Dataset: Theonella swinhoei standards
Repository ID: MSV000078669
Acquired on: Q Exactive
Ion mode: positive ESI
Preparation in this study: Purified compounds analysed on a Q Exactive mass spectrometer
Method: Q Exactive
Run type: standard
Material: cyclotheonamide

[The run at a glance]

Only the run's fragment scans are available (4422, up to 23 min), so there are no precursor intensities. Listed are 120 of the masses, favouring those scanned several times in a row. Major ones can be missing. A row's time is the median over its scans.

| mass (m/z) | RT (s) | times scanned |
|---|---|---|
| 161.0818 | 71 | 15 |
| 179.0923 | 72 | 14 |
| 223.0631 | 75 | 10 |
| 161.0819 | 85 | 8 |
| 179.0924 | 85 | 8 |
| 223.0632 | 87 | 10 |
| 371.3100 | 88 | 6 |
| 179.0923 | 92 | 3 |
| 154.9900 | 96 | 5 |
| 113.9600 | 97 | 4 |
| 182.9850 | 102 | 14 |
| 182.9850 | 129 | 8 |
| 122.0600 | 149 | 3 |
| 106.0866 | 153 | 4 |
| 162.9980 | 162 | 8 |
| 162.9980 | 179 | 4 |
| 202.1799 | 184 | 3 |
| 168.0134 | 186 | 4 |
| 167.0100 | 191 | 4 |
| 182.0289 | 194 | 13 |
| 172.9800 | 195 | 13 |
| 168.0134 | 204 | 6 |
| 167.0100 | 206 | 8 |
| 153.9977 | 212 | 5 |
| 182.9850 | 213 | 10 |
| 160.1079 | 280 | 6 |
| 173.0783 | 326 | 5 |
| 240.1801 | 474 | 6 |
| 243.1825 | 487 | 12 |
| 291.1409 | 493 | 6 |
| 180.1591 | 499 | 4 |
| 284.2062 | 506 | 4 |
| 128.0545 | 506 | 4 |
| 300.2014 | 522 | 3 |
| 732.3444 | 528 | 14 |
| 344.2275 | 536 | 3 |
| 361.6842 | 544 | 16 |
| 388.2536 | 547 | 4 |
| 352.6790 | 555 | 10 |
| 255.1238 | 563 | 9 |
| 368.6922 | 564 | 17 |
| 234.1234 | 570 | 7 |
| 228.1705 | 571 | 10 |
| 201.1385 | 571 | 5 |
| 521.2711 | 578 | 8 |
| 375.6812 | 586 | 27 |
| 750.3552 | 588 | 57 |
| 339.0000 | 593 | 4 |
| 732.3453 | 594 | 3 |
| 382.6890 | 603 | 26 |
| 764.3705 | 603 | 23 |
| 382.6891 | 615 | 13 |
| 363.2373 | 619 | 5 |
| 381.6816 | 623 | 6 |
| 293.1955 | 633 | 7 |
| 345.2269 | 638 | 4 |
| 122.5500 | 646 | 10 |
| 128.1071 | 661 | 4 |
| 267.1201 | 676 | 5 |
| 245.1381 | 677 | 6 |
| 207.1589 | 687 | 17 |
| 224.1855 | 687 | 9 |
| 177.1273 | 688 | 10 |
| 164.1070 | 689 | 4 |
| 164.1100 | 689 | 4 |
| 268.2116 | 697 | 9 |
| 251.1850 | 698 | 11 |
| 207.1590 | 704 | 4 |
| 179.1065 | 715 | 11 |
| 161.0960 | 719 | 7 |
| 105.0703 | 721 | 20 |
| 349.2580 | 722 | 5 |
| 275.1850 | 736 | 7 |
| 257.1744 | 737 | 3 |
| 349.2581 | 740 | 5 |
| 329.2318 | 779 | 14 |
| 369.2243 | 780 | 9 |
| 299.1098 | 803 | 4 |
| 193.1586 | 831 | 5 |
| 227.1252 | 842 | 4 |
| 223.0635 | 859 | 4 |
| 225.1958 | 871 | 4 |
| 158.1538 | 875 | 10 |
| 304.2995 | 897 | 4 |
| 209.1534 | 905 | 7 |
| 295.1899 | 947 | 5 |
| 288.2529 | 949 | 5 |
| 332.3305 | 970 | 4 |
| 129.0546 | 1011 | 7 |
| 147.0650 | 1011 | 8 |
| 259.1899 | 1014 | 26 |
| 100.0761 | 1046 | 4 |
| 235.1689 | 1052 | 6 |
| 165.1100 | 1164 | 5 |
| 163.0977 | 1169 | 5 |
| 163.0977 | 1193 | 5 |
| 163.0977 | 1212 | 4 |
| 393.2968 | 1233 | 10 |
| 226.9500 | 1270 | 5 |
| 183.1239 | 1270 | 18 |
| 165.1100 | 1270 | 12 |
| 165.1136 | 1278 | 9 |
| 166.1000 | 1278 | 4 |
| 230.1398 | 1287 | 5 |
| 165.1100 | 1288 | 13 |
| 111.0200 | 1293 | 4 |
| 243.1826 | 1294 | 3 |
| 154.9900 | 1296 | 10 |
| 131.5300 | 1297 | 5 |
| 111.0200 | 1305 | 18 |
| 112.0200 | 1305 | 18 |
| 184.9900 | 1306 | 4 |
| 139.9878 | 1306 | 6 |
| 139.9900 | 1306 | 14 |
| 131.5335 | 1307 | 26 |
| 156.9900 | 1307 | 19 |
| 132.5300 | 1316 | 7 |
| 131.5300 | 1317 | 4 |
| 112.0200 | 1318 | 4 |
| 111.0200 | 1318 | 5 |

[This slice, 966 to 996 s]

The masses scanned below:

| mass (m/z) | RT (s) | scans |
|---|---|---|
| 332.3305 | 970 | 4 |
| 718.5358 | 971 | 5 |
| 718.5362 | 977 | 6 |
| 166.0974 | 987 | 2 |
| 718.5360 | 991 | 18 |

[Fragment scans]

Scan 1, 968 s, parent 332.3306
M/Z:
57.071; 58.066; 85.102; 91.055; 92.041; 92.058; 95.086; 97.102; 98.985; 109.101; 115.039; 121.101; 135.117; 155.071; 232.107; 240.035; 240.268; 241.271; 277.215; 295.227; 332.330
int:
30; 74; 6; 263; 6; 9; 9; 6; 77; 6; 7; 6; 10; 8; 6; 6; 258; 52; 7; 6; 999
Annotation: Tentative composition C23H42N+. This spectrum alone may not be enough to confirm it.

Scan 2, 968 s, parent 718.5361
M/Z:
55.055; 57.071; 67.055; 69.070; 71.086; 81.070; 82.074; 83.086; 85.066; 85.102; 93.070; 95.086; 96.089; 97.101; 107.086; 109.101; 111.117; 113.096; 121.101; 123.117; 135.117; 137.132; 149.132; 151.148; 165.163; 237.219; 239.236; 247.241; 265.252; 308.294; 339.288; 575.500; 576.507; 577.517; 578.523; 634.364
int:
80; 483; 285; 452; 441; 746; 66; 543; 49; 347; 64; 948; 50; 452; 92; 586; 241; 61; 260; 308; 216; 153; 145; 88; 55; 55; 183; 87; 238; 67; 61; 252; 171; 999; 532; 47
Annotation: PE 34:1, C39H76NO8P, [M+H]+; phosphatidylethanolamine by its class-specific fragments.
Assigned peaks: m/z 55.055 C4H7+; m/z 57.071 C4H9+; m/z 67.055 C5H7+; m/z 69.070 C5H9+; m/z 71.086 C5H11+; m/z 81.070 C6H9+; m/z 83.086 C6H11+; m/z 85.066 C5H9O+; m/z 85.102 C6H13+; m/z 93.070 C7H9+; m/z 95.086 C7H11+; m/z 97.101 C7H13+; m/z 107.086 C8H11+; m/z 109.101 C8H13+; m/z 111.117 C8H15+; m/z 113.096 C7H13O+; m/z 121.101 C9H13+; m/z 123.117 C9H15+; m/z 135.117 C10H15+; m/z 137.132 C10H17+; m/z 151.148 C11H19+; m/z 265.252 C18H33O+

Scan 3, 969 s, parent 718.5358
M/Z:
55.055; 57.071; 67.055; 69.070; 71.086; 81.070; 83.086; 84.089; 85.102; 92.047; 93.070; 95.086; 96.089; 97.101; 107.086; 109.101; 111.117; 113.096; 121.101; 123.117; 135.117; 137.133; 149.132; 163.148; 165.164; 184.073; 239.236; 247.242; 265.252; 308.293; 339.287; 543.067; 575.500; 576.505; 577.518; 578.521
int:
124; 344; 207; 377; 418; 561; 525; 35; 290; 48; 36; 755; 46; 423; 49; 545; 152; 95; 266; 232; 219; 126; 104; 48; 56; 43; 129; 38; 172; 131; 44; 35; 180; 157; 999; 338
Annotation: Level 3: PE 34:1 | C39H76NO8P | [M+H]+.
Assigned peaks: m/z 55.055 C4H7+; m/z 57.071 C4H9+; m/z 67.055 C5H7+; m/z 69.070 C5H9+; m/z 71.086 C5H11+; m/z 81.070 C6H9+; m/z 83.086 C6H11+; m/z 85.102 C6H13+; m/z 95.086 C7H11+; m/z 97.101 C7H13+; m/z 107.086 C8H11+; m/z 109.101 C8H13+; m/z 111.117 C8H15+; m/z 113.096 C7H13O+; m/z 121.101 C9H13+; m/z 123.117 C9H15+; m/z 135.117 C10H15+; m/z 137.133 C10H17+; m/z 149.132 C11H17+; m/z 163.148 C12H19+; m/z 165.164 C12H21+; m/z 577.518 C37H69O4+

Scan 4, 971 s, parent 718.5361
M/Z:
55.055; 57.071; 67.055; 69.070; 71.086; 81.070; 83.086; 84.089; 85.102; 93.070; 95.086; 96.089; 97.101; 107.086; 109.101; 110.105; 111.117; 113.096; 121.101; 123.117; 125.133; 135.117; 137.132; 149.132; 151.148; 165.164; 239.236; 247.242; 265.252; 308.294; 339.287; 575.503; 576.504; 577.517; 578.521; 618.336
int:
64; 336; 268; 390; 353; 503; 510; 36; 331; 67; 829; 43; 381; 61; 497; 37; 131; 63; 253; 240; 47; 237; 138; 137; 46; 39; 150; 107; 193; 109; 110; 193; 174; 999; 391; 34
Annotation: phosphatidylethanolamine; PE 34:1; C39H76NO8P; [M+H]+.
Assigned peaks: m/z 55.055 C4H7+; m/z 57.071 C4H9+; m/z 67.055 C5H7+; m/z 69.070 C5H9+; m/z 71.086 C5H11+; m/z 81.070 C6H9+; m/z 83.086 C6H11+; m/z 85.102 C6H13+; m/z 93.070 C7H9+; m/z 95.086 C7H11+; m/z 97.101 C7H13+; m/z 107.086 C8H11+; m/z 109.101 C8H13+; m/z 111.117 C8H15+; m/z 113.096 C7H13O+; m/z 121.101 C9H13+; m/z 123.117 C9H15+; m/z 125.133 C9H17+; m/z 135.117 C10H15+; m/z 137.132 C10H17+; m/z 149.132 C11H17+; m/z 151.148 C11H19+; m/z 247.242 C18H31+; m/z 308.294 C20H38NO+; m/z 575.503 C37H67O4+

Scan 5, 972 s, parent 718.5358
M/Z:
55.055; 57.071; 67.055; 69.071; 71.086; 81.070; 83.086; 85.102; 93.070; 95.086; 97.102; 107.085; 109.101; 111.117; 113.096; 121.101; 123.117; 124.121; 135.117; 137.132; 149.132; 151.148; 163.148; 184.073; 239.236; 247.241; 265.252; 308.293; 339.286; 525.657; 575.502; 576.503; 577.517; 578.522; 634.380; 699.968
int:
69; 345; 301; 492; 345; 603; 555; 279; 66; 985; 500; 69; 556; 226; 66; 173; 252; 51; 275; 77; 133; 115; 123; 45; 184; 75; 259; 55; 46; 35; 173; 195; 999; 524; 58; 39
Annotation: PE 34:1, C39H76NO8P, [M+H]+; phosphatidylethanolamine by its class-specific fragments.
Assigned peaks: m/z 55.055 C4H7+; m/z 57.071 C4H9+; m/z 67.055 C5H7+; m/z 69.071 C5H9+; m/z 71.086 C5H11+; m/z 81.070 C6H9+; m/z 83.086 C6H11+; m/z 85.102 C6H13+; m/z 93.070 C7H9+; m/z 95.086 C7H11+; m/z 97.102 C7H13+; m/z 107.085 C8H11+; m/z 109.101 C8H13+; m/z 111.117 C8H15+; m/z 113.096 C7H13O+; m/z 121.101 C9H13+; m/z 123.117 C9H15+; m/z 135.117 C10H15+; m/z 137.132 C10H17+; m/z 149.132 C11H17+; m/z 151.148 C11H19+; m/z 163.148 C12H19+

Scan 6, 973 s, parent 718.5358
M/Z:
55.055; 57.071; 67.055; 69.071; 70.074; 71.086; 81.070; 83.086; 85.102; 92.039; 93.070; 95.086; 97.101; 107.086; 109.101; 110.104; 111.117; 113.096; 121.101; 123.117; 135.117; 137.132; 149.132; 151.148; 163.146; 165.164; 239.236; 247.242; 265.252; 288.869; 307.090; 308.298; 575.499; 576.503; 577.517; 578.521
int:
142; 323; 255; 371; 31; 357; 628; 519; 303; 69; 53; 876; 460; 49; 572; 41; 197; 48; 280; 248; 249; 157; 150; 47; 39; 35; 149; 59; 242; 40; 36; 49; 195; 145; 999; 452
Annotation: PE 34:1, C39H76NO8P, [M+H]+; phosphatidylethanolamine by its class-specific fragments.
Assigned peaks: m/z 55.055 C4H7+; m/z 57.071 C4H9+; m/z 67.055 C5H7+; m/z 69.071 C5H9+; m/z 71.086 C5H11+; m/z 81.070 C6H9+; m/z 83.086 C6H11+; m/z 85.102 C6H13+; m/z 93.070 C7H9+; m/z 95.086 C7H11+; m/z 97.101 C7H13+; m/z 107.086 C8H11+; m/z 109.101 C8H13+; m/z 111.117 C8H15+; m/z 113.096 C7H13O+; m/z 121.101 C9H13+; m/z 123.117 C9H15+; m/z 135.117 C10H15+; m/z 137.132 C10H17+; m/z 149.132 C11H17+; m/z 151.148 C11H19+; m/z 247.242 C18H31+; m/z 265.252 C18H33O+

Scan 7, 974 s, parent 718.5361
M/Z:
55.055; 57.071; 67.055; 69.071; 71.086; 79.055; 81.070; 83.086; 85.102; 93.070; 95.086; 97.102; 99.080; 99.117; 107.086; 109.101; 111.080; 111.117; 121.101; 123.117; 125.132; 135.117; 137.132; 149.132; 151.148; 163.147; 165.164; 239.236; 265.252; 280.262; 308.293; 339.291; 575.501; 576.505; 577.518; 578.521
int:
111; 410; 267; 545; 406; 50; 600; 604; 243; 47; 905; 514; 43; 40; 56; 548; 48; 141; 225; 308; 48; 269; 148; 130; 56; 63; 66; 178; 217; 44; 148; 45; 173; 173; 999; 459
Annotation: Lipid: PE 34:1 (C39H76NO8P, [M+H]+).
Assigned peaks: m/z 55.055 C4H7+; m/z 57.071 C4H9+; m/z 67.055 C5H7+; m/z 69.071 C5H9+; m/z 71.086 C5H11+; m/z 79.055 C6H7+; m/z 81.070 C6H9+; m/z 83.086 C6H11+; m/z 85.102 C6H13+; m/z 93.070 C7H9+; m/z 95.086 C7H11+; m/z 97.102 C7H13+; m/z 99.080 C6H11O+; m/z 99.117 C7H15+; m/z 107.086 C8H11+; m/z 109.101 C8H13+; m/z 111.080 C7H11O+; m/z 111.117 C8H15+; m/z 121.101 C9H13+; m/z 123.117 C9H15+; m/z 125.132 C9H17+; m/z 135.117 C10H15+; m/z 137.132 C10H17+; m/z 149.132 C11H17+; m/z 151.148 C11H19+; m/z 165.164 C12H21+; m/z 265.252 C18H33O+; m/z 339.291 C21H39O3+; m/z 577.518 C37H69O4+

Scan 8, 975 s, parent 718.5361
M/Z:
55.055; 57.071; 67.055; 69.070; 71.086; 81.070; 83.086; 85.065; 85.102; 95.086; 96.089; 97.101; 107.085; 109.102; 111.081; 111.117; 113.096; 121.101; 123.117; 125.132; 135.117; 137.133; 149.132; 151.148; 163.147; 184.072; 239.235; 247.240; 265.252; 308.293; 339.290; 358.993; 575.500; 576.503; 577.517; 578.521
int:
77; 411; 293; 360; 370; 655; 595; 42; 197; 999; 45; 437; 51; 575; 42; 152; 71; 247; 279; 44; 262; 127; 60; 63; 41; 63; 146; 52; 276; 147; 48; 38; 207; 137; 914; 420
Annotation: Ion formula C39H77NO8P+; adduct and structure open. Confidence 1.00.
Assigned peaks: m/z 55.055 C4H7+; m/z 57.071 C4H9+; m/z 67.055 C5H7+; m/z 69.070 C5H9+; m/z 71.086 C5H11+; m/z 81.070 C6H9+; m/z 83.086 C6H11+; m/z 85.065 C5H9O+; m/z 85.102 C6H13+; m/z 95.086 C7H11+; m/z 97.101 C7H13+; m/z 107.085 C8H11+; m/z 109.102 C8H13+; m/z 111.081 C7H11O+; m/z 111.117 C8H15+; m/z 113.096 C7H13O+; m/z 121.101 C9H13+; m/z 123.117 C9H15+; m/z 125.132 C9H17+; m/z 135.117 C10H15+; m/z 137.133 C10H17+; m/z 149.132 C11H17+; m/z 151.148 C11H19+; m/z 265.252 C18H33O+; m/z 339.290 C21H39O3+

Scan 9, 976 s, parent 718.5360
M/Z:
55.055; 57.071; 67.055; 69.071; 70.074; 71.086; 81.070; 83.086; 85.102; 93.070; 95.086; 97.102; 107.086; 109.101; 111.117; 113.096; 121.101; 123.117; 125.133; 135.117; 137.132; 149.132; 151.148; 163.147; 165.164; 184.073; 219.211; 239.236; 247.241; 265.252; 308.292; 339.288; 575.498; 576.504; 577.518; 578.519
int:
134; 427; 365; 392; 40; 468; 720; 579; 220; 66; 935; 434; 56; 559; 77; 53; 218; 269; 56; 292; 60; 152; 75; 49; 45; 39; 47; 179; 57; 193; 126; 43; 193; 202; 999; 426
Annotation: phosphatidylethanolamine; PE 34:1; C39H76NO8P; [M+H]+.
Assigned peaks: m/z 55.055 C4H7+; m/z 57.071 C4H9+; m/z 67.055 C5H7+; m/z 69.071 C5H9+; m/z 71.086 C5H11+; m/z 81.070 C6H9+; m/z 83.086 C6H11+; m/z 85.102 C6H13+; m/z 93.070 C7H9+; m/z 95.086 C7H11+; m/z 97.102 C7H13+; m/z 107.086 C8H11+; m/z 109.101 C8H13+; m/z 111.117 C8H15+; m/z 113.096 C7H13O+; m/z 121.101 C9H13+; m/z 123.117 C9H15+; m/z 125.133 C9H17+; m/z 135.117 C10H15+; m/z 137.132 C10H17+; m/z 149.132 C11H17+; m/z 151.148 C11H19+; m/z 165.164 C12H21+; m/z 219.211 C16H27+; m/z 239.236 C16H31O+; m/z 247.241 C18H31+; m/z 265.252 C18H33O+; m/z 339.288 C21H39O3+; m/z 577.518 C37H69O4+

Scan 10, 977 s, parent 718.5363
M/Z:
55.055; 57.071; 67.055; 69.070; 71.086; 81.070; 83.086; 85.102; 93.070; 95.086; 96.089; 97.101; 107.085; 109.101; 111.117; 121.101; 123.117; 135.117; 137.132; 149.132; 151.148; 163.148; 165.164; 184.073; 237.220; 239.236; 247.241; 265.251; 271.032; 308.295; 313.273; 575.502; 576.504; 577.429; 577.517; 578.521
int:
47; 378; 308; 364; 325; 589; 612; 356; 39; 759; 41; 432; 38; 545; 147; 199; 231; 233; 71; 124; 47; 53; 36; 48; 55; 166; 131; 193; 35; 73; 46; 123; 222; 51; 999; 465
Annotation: Lipid: PE 34:1 (C39H76NO8P, [M+H]+).
Assigned peaks: m/z 55.055 C4H7+; m/z 57.071 C4H9+; m/z 67.055 C5H7+; m/z 69.070 C5H9+; m/z 71.086 C5H11+; m/z 81.070 C6H9+; m/z 83.086 C6H11+; m/z 85.102 C6H13+; m/z 95.086 C7H11+; m/z 97.101 C7H13+; m/z 109.101 C8H13+; m/z 111.117 C8H15+; m/z 121.101 C9H13+; m/z 123.117 C9H15+; m/z 135.117 C10H15+; m/z 137.132 C10H17+; m/z 149.132 C11H17+; m/z 151.148 C11H19+; m/z 163.148 C12H19+; m/z 308.295 C20H38NO+; m/z 313.273 C19H37O3+

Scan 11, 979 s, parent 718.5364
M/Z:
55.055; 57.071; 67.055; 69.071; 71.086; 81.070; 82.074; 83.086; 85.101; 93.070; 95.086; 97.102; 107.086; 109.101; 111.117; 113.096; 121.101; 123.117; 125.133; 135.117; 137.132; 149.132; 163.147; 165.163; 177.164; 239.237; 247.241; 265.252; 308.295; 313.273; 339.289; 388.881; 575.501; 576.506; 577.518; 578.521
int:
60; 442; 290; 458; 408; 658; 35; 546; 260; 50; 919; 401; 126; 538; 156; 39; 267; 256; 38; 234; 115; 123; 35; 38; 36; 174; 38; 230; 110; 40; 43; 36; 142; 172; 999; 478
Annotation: Lipid: PE 34:1 (C39H76NO8P, [M+H]+).
Assigned peaks: m/z 55.055 C4H7+; m/z 57.071 C4H9+; m/z 67.055 C5H7+; m/z 69.071 C5H9+; m/z 71.086 C5H11+; m/z 81.070 C6H9+; m/z 83.086 C6H11+; m/z 85.101 C6H13+; m/z 93.070 C7H9+; m/z 95.086 C7H11+; m/z 97.102 C7H13+; m/z 107.086 C8H11+; m/z 109.101 C8H13+; m/z 111.117 C8H15+; m/z 121.101 C9H13+; m/z 123.117 C9H15+; m/z 135.117 C10H15+; m/z 137.132 C10H17+; m/z 149.132 C11H17+; m/z 239.237 C16H31O+; m/z 308.295 C20H38NO+; m/z 339.289 C21H39O3+; m/z 577.518 C37H69O4+

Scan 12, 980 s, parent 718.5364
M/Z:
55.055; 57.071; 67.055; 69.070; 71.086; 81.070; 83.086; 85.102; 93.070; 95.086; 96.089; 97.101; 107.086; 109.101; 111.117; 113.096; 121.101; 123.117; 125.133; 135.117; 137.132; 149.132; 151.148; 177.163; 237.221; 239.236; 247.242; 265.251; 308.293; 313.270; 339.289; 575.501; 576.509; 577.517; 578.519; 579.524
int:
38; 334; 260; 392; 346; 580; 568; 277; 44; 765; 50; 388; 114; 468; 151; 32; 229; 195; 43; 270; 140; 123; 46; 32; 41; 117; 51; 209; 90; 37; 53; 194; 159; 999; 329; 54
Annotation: [M+H]+ of PE 34:1, C39H76NO8P (rule-based lipid annotation).
Assigned peaks: m/z 57.071 C4H9+; m/z 67.055 C5H7+; m/z 69.070 C5H9+; m/z 71.086 C5H11+; m/z 81.070 C6H9+; m/z 83.086 C6H11+; m/z 85.102 C6H13+; m/z 93.070 C7H9+; m/z 95.086 C7H11+; m/z 97.101 C7H13+; m/z 107.086 C8H11+; m/z 109.101 C8H13+; m/z 111.117 C8H15+; m/z 121.101 C9H13+; m/z 123.117 C9H15+; m/z 125.133 C9H17+; m/z 135.117 C10H15+; m/z 137.132 C10H17+; m/z 149.132 C11H17+; m/z 151.148 C11H19+; m/z 237.221 C16H29O+; m/z 239.236 C16H31O+; m/z 247.242 C18H31+; m/z 339.289 C21H39O3+

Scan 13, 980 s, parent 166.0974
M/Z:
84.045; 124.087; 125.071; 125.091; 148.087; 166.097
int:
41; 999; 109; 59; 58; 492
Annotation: Ion C8H12N3O+, likely [M+H]+ of C8H11N3O; structure open. Confidence 1.00.
Assigned peaks: m/z 84.045 C4H6NO+; m/z 124.087 C6H10N3+; m/z 125.071 C6H9N2O+; m/z 148.087 C8H10N3+; m/z 166.097 precursor
Possible structures for C8H11N3O [M+H]+ (probability): N-(4,6-dimethylpyrimidin-2-yl)acetamide, CC(=O)Nc1nc(C)cc(C)n1, p=5%; N-(2,5-dimethylpyrimidin-4-yl)acetamide, CC(=O)Nc1nc(C)ncc1C (in silico), p=5%; other, p=90%

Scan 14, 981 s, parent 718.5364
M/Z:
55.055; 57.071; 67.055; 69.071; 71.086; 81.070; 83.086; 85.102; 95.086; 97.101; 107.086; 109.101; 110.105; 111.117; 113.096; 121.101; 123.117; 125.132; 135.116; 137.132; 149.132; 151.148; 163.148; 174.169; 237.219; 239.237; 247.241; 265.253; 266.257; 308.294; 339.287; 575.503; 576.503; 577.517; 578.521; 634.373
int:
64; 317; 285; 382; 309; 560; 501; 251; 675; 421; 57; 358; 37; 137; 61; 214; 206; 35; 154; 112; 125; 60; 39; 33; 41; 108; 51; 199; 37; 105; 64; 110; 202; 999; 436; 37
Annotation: Lipid: PE 34:1 (C39H76NO8P, [M+H]+).
Assigned peaks: m/z 55.055 C4H7+; m/z 57.071 C4H9+; m/z 67.055 C5H7+; m/z 69.071 C5H9+; m/z 71.086 C5H11+; m/z 81.070 C6H9+; m/z 83.086 C6H11+; m/z 85.102 C6H13+; m/z 95.086 C7H11+; m/z 97.101 C7H13+; m/z 107.086 C8H11+; m/z 109.101 C8H13+; m/z 111.117 C8H15+; m/z 113.096 C7H13O+; m/z 121.101 C9H13+; m/z 123.117 C9H15+; m/z 135.116 C10H15+; m/z 137.132 C10H17+; m/z 149.132 C11H17+; m/z 151.148 C11H19+; m/z 239.237 C16H31O+; m/z 265.253 C18H33O+; m/z 575.503 C37H67O4+

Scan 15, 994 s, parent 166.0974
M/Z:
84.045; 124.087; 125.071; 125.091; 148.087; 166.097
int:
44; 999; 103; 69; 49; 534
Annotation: Ion C8H12N3O+, likely [M+H]+ of C8H11N3O; structure open. Confidence 1.00.
Assigned peaks: m/z 84.045 C4H6NO+; m/z 124.087 C6H10N3+; m/z 125.071 C6H9N2O+; m/z 148.087 C8H10N3+; m/z 166.097 precursor
Possible structures for C8H11N3O [M+H]+ (probability): N-(4,6-dimethylpyrimidin-2-yl)acetamide, CC(=O)Nc1nc(C)cc(C)n1, p=5%; N-(2,5-dimethylpyrimidin-4-yl)acetamide, CC(=O)Nc1nc(C)ncc1C (in silico), p=5%; other, p=90%

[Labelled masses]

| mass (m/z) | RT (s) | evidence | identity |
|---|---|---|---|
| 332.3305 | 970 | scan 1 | tentatively C23H42N+ |
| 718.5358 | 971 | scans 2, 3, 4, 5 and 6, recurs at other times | PE 34:1, C39H76NO8P [M+H]+ (perhaps background, or a peak's tail) |
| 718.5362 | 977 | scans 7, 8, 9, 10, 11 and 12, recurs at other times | PE 34:1, C39H76NO8P [M+H]+ (perhaps background, or a peak's tail) |
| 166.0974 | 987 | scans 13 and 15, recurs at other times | probably C8H11N3O [M+H]+ (perhaps background, or a peak's tail) |
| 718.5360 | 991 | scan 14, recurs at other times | PE 34:1, C39H76NO8P [M+H]+ (perhaps background, or a peak's tail) |